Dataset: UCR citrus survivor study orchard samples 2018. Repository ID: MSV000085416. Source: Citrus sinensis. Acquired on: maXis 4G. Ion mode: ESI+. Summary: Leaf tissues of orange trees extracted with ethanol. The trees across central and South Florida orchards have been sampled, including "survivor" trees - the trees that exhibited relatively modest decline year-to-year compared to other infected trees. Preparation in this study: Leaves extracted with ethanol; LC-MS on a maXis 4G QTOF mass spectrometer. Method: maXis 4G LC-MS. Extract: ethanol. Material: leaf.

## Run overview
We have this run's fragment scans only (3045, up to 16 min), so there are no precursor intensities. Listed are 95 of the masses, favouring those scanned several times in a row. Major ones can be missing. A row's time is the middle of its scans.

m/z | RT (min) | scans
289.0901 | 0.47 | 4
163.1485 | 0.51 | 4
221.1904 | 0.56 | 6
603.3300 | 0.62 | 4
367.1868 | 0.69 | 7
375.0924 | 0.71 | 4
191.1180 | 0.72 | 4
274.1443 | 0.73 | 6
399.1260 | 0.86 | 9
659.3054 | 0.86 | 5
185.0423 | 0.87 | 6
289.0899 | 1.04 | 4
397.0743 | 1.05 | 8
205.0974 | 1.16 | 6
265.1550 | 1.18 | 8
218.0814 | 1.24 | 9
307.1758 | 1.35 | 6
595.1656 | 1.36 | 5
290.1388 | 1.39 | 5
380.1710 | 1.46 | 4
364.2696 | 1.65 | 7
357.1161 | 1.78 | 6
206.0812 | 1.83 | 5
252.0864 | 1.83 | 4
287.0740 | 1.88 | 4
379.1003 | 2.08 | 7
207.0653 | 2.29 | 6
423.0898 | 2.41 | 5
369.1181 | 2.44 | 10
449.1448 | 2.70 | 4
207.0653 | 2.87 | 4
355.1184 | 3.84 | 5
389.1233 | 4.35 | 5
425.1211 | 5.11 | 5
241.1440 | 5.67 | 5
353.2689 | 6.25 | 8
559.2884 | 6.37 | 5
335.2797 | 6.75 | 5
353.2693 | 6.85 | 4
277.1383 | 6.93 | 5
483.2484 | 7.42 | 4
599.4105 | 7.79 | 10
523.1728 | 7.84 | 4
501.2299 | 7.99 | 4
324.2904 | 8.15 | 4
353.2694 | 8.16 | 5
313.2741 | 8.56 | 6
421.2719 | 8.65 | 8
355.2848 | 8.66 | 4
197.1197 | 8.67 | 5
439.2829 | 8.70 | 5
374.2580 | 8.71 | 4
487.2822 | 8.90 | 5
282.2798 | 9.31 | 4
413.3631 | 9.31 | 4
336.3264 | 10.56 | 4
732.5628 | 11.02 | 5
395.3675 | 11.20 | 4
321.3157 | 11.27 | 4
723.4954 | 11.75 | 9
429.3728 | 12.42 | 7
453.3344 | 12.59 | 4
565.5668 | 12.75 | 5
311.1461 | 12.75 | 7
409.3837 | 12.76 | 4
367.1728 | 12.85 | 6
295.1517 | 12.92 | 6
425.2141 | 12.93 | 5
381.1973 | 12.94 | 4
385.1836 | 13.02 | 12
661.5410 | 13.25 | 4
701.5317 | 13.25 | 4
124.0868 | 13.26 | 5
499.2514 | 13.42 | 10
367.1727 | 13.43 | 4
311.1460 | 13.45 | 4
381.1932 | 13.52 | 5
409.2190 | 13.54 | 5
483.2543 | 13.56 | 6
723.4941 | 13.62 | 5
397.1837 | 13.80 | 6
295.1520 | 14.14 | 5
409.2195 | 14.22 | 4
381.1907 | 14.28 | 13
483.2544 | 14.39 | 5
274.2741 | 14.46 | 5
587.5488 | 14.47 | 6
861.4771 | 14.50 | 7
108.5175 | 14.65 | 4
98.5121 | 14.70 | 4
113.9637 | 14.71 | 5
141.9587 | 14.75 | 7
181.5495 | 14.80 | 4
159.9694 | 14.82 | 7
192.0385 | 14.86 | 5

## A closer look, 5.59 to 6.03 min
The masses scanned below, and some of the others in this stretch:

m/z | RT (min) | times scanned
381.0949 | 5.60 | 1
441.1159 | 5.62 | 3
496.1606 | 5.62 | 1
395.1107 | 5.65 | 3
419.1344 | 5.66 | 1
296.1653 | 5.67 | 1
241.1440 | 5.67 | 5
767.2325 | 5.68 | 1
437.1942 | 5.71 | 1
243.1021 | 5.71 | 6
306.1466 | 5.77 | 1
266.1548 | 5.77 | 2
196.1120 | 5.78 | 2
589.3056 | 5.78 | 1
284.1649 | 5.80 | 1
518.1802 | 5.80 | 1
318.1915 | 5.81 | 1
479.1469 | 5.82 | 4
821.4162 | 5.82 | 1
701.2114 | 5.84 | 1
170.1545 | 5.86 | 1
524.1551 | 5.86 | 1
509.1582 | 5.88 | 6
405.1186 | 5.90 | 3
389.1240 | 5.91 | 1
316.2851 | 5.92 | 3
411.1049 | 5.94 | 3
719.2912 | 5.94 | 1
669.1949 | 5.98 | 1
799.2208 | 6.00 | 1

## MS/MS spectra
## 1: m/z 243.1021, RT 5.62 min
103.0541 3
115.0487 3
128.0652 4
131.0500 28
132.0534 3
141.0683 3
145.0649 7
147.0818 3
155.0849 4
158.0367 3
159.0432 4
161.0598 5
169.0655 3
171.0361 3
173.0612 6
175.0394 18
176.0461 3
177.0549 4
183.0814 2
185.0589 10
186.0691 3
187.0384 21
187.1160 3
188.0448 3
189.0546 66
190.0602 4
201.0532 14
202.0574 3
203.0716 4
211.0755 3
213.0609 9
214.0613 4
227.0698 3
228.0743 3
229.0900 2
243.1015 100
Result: The ion is C15H15O3+. Confidence 1.00. Likely class: Coumarins and derivatives.
Peak assignments:
  103.0541: C8H7+
  145.0649: C10H9O+ (C5H6O2 lost)
  155.0849: C12H11+ (C3H4O3 lost)
  159.0432: C10H7O2+ (C5H8O lost)
  161.0598: C10H9O2+ (C5H6O lost)
  169.0655: C12H9O+ (C3H6O2 lost)
  175.0394: C10H7O3+ (C5H8 lost)
  177.0549: C10H9O3+ (C5H6 lost)
  185.0589: C12H9O2+ (C3H6O lost)
  187.0384: C11H7O3+ (C4H8 lost)
  189.0546: C11H9O3+ (C4H6 lost)
  211.0755: C14H11O2+ (CH4O lost)
  227.0698: C14H11O3+ (CH4 lost)
  243.1015: precursor

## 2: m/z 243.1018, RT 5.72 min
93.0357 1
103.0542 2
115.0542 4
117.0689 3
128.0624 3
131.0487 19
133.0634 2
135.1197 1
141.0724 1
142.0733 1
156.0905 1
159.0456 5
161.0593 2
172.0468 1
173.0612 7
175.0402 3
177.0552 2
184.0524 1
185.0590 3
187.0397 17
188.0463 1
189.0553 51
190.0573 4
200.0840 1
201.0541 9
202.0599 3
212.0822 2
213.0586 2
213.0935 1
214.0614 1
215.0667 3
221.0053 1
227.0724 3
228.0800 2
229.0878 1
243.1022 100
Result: The ion is C15H15O3+. Confidence 1.00. Likely class: Coumarins and derivatives.
Peak assignments:
  115.0542: C9H7+
  117.0689: C9H9+
  131.0487: C9H7O+
  177.0552: C10H9O3+ (C5H6 lost)
  185.0590: C12H9O2+ (C3H6O lost)
  187.0397: C11H7O3+ (C4H8 lost)
  189.0553: C11H9O3+ (C4H6 lost)
  201.0541: C12H9O3+ (C3H6 lost)
  243.1022: precursor

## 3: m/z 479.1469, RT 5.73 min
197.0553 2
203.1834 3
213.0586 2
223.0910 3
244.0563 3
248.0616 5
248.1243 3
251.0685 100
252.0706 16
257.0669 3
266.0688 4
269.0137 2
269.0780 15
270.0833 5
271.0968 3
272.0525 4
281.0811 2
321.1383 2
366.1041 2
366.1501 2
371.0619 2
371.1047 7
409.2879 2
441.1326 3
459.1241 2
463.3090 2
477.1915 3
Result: The ion is C28H24NaO6+. Confidence 0.99.
Peak assignments:
  251.0685: C14H12NaO3+
  269.0780: C14H14NaO4+
  371.1047: C25H16NaO2+

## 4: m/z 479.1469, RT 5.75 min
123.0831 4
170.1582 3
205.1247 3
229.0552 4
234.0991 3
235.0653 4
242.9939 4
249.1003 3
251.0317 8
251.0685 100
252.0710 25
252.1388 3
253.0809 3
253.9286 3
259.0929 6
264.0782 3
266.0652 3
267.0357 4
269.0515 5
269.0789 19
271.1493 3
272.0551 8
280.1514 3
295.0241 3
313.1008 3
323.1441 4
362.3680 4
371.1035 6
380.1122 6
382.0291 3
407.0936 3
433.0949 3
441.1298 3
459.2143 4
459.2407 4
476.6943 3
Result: Tentative composition C28H24NaO6+. Confidence 0.58. Likely class: Pyrans.
Peak assignments:
  251.0317: C13H8NaO4+
  251.0685: C14H12NaO3+
  259.0929: C13H16NaO4+
  269.0789: C14H14NaO4+
  371.1035: C25H16NaO2+

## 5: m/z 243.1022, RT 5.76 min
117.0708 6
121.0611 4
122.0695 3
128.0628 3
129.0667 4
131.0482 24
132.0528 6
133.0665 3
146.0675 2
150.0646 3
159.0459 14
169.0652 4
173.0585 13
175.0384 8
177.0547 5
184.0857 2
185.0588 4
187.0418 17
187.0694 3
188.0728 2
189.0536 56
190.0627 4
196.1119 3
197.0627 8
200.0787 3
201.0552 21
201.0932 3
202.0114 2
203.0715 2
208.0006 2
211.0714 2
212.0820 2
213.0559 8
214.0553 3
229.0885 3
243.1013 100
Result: Ion C15H15O3+, likely [M+H]+ of C15H14O3; structure open. This scan alone may not settle the call. Confidence 0.75.
Peak assignments:
  117.0708: C9H9+
  131.0482: C9H7O+
  169.0652: C12H9O+ (C3H6O2 lost)
  173.0585: C11H9O2+ (C4H6O lost)
  175.0384: C10H7O3+ (C5H8 lost)
  177.0547: C10H9O3+ (C5H6 lost)
  185.0588: C12H9O2+ (C3H6O lost)
  189.0536: C11H9O3+ (C4H6 lost)
  201.0552: C12H9O3+ (C3H6 lost)
  243.1013: precursor

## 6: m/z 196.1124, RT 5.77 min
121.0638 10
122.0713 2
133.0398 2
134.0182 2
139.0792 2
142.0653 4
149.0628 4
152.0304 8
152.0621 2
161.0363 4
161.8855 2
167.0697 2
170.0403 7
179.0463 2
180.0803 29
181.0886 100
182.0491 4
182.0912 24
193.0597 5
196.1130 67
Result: Tentative composition C14H14N+. This scan alone may not settle the call. Confidence 0.81.
Peak assignments:
  180.0803: C13H10N+ (CH4 lost)
  181.0886: C13H11N+•
  196.1130: precursor

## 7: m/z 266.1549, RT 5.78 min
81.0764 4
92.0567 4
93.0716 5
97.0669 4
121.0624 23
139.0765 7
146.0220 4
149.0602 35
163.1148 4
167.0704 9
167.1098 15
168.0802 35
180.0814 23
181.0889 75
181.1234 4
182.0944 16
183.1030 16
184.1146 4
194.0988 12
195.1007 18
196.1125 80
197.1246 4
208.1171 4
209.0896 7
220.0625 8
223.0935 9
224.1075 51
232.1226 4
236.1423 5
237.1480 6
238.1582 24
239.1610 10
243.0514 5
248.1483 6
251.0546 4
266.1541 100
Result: Ion C18H20NO+, likely [M+H]+ of C18H19NO; structure open. This scan alone may not settle the call. Confidence 0.82.
Peak assignments:
  168.0802: C12H10N+ (C6H10O lost)
  180.0814: C13H10N+ (C5H10O lost)
  181.0889: C13H11N+•
  196.1125: C14H14N+ (C4H6O lost)
  224.1075: C15H14NO+ (C3H6 lost)
  236.1423: C17H18N+ (CH2O lost)
  238.1582: C17H20N+ (CO lost)
  266.1541: precursor

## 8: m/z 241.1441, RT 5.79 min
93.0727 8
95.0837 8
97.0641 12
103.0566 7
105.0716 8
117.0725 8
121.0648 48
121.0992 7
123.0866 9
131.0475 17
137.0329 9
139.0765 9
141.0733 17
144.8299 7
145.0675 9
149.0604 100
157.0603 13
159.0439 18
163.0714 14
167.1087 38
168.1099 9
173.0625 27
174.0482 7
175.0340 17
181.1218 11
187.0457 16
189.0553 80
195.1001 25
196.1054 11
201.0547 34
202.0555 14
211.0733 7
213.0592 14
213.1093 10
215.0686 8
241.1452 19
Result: Tentative composition C13H21O4+. This scan alone may not settle the call. Much of the strong signal is not assigned to this ion.

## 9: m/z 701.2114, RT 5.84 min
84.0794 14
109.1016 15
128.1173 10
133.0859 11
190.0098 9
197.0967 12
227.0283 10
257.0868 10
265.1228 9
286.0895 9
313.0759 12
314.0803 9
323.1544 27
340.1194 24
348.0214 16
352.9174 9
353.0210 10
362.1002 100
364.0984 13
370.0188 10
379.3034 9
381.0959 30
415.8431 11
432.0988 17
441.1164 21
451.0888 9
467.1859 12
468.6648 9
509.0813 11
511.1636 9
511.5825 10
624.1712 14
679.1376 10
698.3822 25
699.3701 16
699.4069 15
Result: Tentative composition C38H34N2NaO10+. This ion alone may not settle the call. Confidence 0.70.
Peak assignments:
  109.1016: C8H13+
  197.0967: C14H13O+
  257.0868: C8H17O9+
  265.1228: C18H17O2+
  286.0895: C10H17NNaO7+
  314.0803: C20H12NO3+
  323.1544: C23H19N2+
  340.1194: C22H16N2O2+•
  362.1002: C19H17NNaO5+
  381.0959: C21H17O7+
  432.0988: C29H15NNaO2+
  451.0888: C24H16N2NaO6+
  467.1859: C30H27O5+

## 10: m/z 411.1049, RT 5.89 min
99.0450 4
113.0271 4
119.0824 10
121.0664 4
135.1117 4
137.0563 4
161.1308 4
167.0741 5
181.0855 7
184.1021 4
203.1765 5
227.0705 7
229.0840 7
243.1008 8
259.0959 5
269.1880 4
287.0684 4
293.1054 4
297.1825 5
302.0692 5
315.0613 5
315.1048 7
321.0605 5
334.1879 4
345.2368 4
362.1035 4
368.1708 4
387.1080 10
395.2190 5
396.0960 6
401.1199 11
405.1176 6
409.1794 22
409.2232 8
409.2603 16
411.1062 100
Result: Tentative composition C20H20NaO8+.

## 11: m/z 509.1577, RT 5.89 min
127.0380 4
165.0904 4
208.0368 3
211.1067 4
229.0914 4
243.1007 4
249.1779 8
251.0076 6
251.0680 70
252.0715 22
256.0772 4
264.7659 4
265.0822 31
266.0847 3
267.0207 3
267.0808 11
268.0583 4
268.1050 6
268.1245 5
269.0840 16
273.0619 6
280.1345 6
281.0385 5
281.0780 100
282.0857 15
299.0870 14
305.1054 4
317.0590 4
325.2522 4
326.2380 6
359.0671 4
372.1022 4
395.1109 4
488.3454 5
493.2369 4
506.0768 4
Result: Reads as metal adduct ion. Confidence 0.57.

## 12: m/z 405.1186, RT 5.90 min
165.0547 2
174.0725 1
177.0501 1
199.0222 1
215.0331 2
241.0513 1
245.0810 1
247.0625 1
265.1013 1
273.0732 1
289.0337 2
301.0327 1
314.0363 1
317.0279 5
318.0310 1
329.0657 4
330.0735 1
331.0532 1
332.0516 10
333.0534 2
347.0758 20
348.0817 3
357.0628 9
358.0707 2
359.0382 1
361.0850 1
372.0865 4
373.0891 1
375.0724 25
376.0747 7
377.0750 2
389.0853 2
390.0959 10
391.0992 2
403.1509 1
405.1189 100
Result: The ion is C20H21O9+.

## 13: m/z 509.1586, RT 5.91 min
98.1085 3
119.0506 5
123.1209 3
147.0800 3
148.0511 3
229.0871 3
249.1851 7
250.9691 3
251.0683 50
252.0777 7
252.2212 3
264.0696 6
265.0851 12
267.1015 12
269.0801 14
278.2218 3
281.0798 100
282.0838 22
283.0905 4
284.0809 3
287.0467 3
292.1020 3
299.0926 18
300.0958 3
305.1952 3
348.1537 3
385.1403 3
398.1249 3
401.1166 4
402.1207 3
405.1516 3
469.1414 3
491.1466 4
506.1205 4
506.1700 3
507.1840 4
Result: Tentative composition C29H26NaO7+. This scan alone may not settle the call. Confidence 0.73.
Peak assignments:
  251.0683: C14H12NaO3+
  265.0851: C17H13O3+
  267.1015: C17H15O3+
  269.0801: C16H13O4+
  281.0798: C17H13O4+
  401.1166: C28H17O3+

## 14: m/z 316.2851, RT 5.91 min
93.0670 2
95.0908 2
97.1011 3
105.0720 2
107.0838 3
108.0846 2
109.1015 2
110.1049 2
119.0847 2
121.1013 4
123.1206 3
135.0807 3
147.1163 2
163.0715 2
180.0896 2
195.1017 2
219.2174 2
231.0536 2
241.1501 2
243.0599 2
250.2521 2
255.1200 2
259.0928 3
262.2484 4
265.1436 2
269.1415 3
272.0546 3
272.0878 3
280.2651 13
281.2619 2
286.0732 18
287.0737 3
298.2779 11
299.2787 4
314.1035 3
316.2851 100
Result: Tentative composition C18H38NO3+.

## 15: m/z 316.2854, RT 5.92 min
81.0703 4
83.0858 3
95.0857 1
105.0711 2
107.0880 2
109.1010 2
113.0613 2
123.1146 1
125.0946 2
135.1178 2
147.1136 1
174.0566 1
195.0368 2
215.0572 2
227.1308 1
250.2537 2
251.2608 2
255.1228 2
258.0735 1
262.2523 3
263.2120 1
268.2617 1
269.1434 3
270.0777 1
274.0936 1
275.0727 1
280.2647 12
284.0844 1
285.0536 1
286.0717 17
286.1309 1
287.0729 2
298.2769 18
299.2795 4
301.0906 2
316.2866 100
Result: Mass differences fit 2 H2O to 280.2647, 3 H2O to 262.2523. By mass alone: 109.1010 C8H13+, 95.0857 C7H11+, 83.0858 C6H11+, 81.0703 C6H9+. No formula scored well. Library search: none.

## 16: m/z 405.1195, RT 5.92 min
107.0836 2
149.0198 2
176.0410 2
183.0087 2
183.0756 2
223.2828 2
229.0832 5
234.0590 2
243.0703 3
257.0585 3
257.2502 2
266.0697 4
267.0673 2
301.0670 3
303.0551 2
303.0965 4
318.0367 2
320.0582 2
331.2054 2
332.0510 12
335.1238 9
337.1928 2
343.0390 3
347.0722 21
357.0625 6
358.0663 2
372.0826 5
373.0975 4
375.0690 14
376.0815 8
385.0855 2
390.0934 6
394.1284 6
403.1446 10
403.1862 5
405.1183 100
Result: The ion is C20H21O9+. This scan alone may not settle the call.

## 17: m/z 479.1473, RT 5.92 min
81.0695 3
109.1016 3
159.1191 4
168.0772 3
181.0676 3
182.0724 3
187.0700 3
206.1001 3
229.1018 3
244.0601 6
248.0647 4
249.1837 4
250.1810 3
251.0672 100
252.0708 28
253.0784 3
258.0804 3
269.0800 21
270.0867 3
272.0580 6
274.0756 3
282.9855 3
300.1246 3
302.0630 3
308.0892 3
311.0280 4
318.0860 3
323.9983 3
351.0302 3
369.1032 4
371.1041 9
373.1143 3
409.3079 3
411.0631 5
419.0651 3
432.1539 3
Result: The ion is C28H24NaO6+. This scan alone may not settle the call. Confidence 0.96.
Peak assignments:
  251.0672: C14H12NaO3+
  269.0800: C16H13O4+
  371.1041: C25H16NaO2+

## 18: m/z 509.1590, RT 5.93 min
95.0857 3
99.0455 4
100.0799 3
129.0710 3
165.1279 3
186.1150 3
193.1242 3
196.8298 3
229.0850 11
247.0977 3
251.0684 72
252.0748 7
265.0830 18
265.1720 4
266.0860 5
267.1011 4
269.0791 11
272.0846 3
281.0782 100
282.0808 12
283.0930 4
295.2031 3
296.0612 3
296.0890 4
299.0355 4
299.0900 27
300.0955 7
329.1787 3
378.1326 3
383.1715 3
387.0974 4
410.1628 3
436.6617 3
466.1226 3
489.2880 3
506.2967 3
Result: Tentative composition C29H26NaO7+. This scan alone may not settle the call. Confidence 0.72.
Peak assignments:
  229.0850: C14H13O3+
  251.0684: C14H12NaO3+
  265.0830: C15H14NaO3+
  267.1011: C17H15O3+
  269.0791: C14H14NaO4+
  281.0782: C15H14NaO4+
  283.0930: C15H16NaO4+
  387.0974: C25H16NaO3+

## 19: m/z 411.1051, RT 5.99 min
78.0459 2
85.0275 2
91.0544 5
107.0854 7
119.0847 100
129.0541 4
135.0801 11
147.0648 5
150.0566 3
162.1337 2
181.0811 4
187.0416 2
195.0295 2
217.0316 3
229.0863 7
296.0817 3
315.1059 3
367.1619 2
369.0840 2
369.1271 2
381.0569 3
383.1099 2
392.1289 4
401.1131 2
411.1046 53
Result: Tentative composition C20H20NaO8+. Confidence 0.66.
Peak assignments:
  91.0544: C7H7+
  107.0854: C8H11+
  119.0847: C9H11+
  135.0801: C9H11O+
  147.0648: C6H11O4+
  229.0863: C14H13O3+
  411.1046: precursor

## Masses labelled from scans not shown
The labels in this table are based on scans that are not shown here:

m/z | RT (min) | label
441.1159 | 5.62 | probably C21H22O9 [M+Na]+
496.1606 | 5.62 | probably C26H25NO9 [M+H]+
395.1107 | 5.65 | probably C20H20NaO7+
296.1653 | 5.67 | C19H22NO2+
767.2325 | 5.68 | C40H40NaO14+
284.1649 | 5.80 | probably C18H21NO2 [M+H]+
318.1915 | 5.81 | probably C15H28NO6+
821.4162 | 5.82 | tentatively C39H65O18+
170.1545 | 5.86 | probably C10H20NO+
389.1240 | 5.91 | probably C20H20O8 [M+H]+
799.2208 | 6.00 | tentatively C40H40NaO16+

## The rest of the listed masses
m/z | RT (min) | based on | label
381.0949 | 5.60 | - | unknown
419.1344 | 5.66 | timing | probably [M+H]+ of the molecule that gives 441.1159 (C21H22O9)
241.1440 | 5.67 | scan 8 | tentatively C13H21O4+ (the spectrum may be mixed)
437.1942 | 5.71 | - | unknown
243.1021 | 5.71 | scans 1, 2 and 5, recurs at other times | probably C15H14O3 [M+H]+ (perhaps background, or a peak's tail)
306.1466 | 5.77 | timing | probably [M+Na]+ of the molecule that gives 284.1649 (C18H21NO2)
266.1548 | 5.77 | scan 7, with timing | probably [M+H-H2O]+ of the molecule that gives 284.1649 (C18H21NO2)
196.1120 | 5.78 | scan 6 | tentatively C14H14N+
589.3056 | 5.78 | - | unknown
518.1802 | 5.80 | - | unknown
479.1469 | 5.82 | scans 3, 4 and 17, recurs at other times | C28H24NaO6+ (perhaps background, or a peak's tail)
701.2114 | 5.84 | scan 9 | tentatively C38H34N2NaO10+
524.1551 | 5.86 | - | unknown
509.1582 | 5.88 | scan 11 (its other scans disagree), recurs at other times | probably a metal adduct ion (perhaps background, or a peak's tail)
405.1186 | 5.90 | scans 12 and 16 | probably C20H21O9+
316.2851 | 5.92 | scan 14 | tentatively C18H38NO3+
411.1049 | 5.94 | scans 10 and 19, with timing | probably [M+Na]+ of the molecule that gives 389.1240 (C20H20O8)
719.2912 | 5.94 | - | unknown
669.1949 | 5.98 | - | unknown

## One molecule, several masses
- At 5.62 min, 2 masses probably come from one molecule, C21H22O9: 441.1159 [M+Na]+ and 419.1344 [M+H]+.
- At 5.80 min, 3 masses probably come from one molecule, C18H21NO2: 284.1649 [M+H]+, 306.1466 [M+Na]+ and 266.1548 [M+H-H2O]+.
- At 5.91 min, 2 masses probably come from one molecule, C20H20O8: 389.1240 [M+H]+ and 411.1049 [M+Na]+.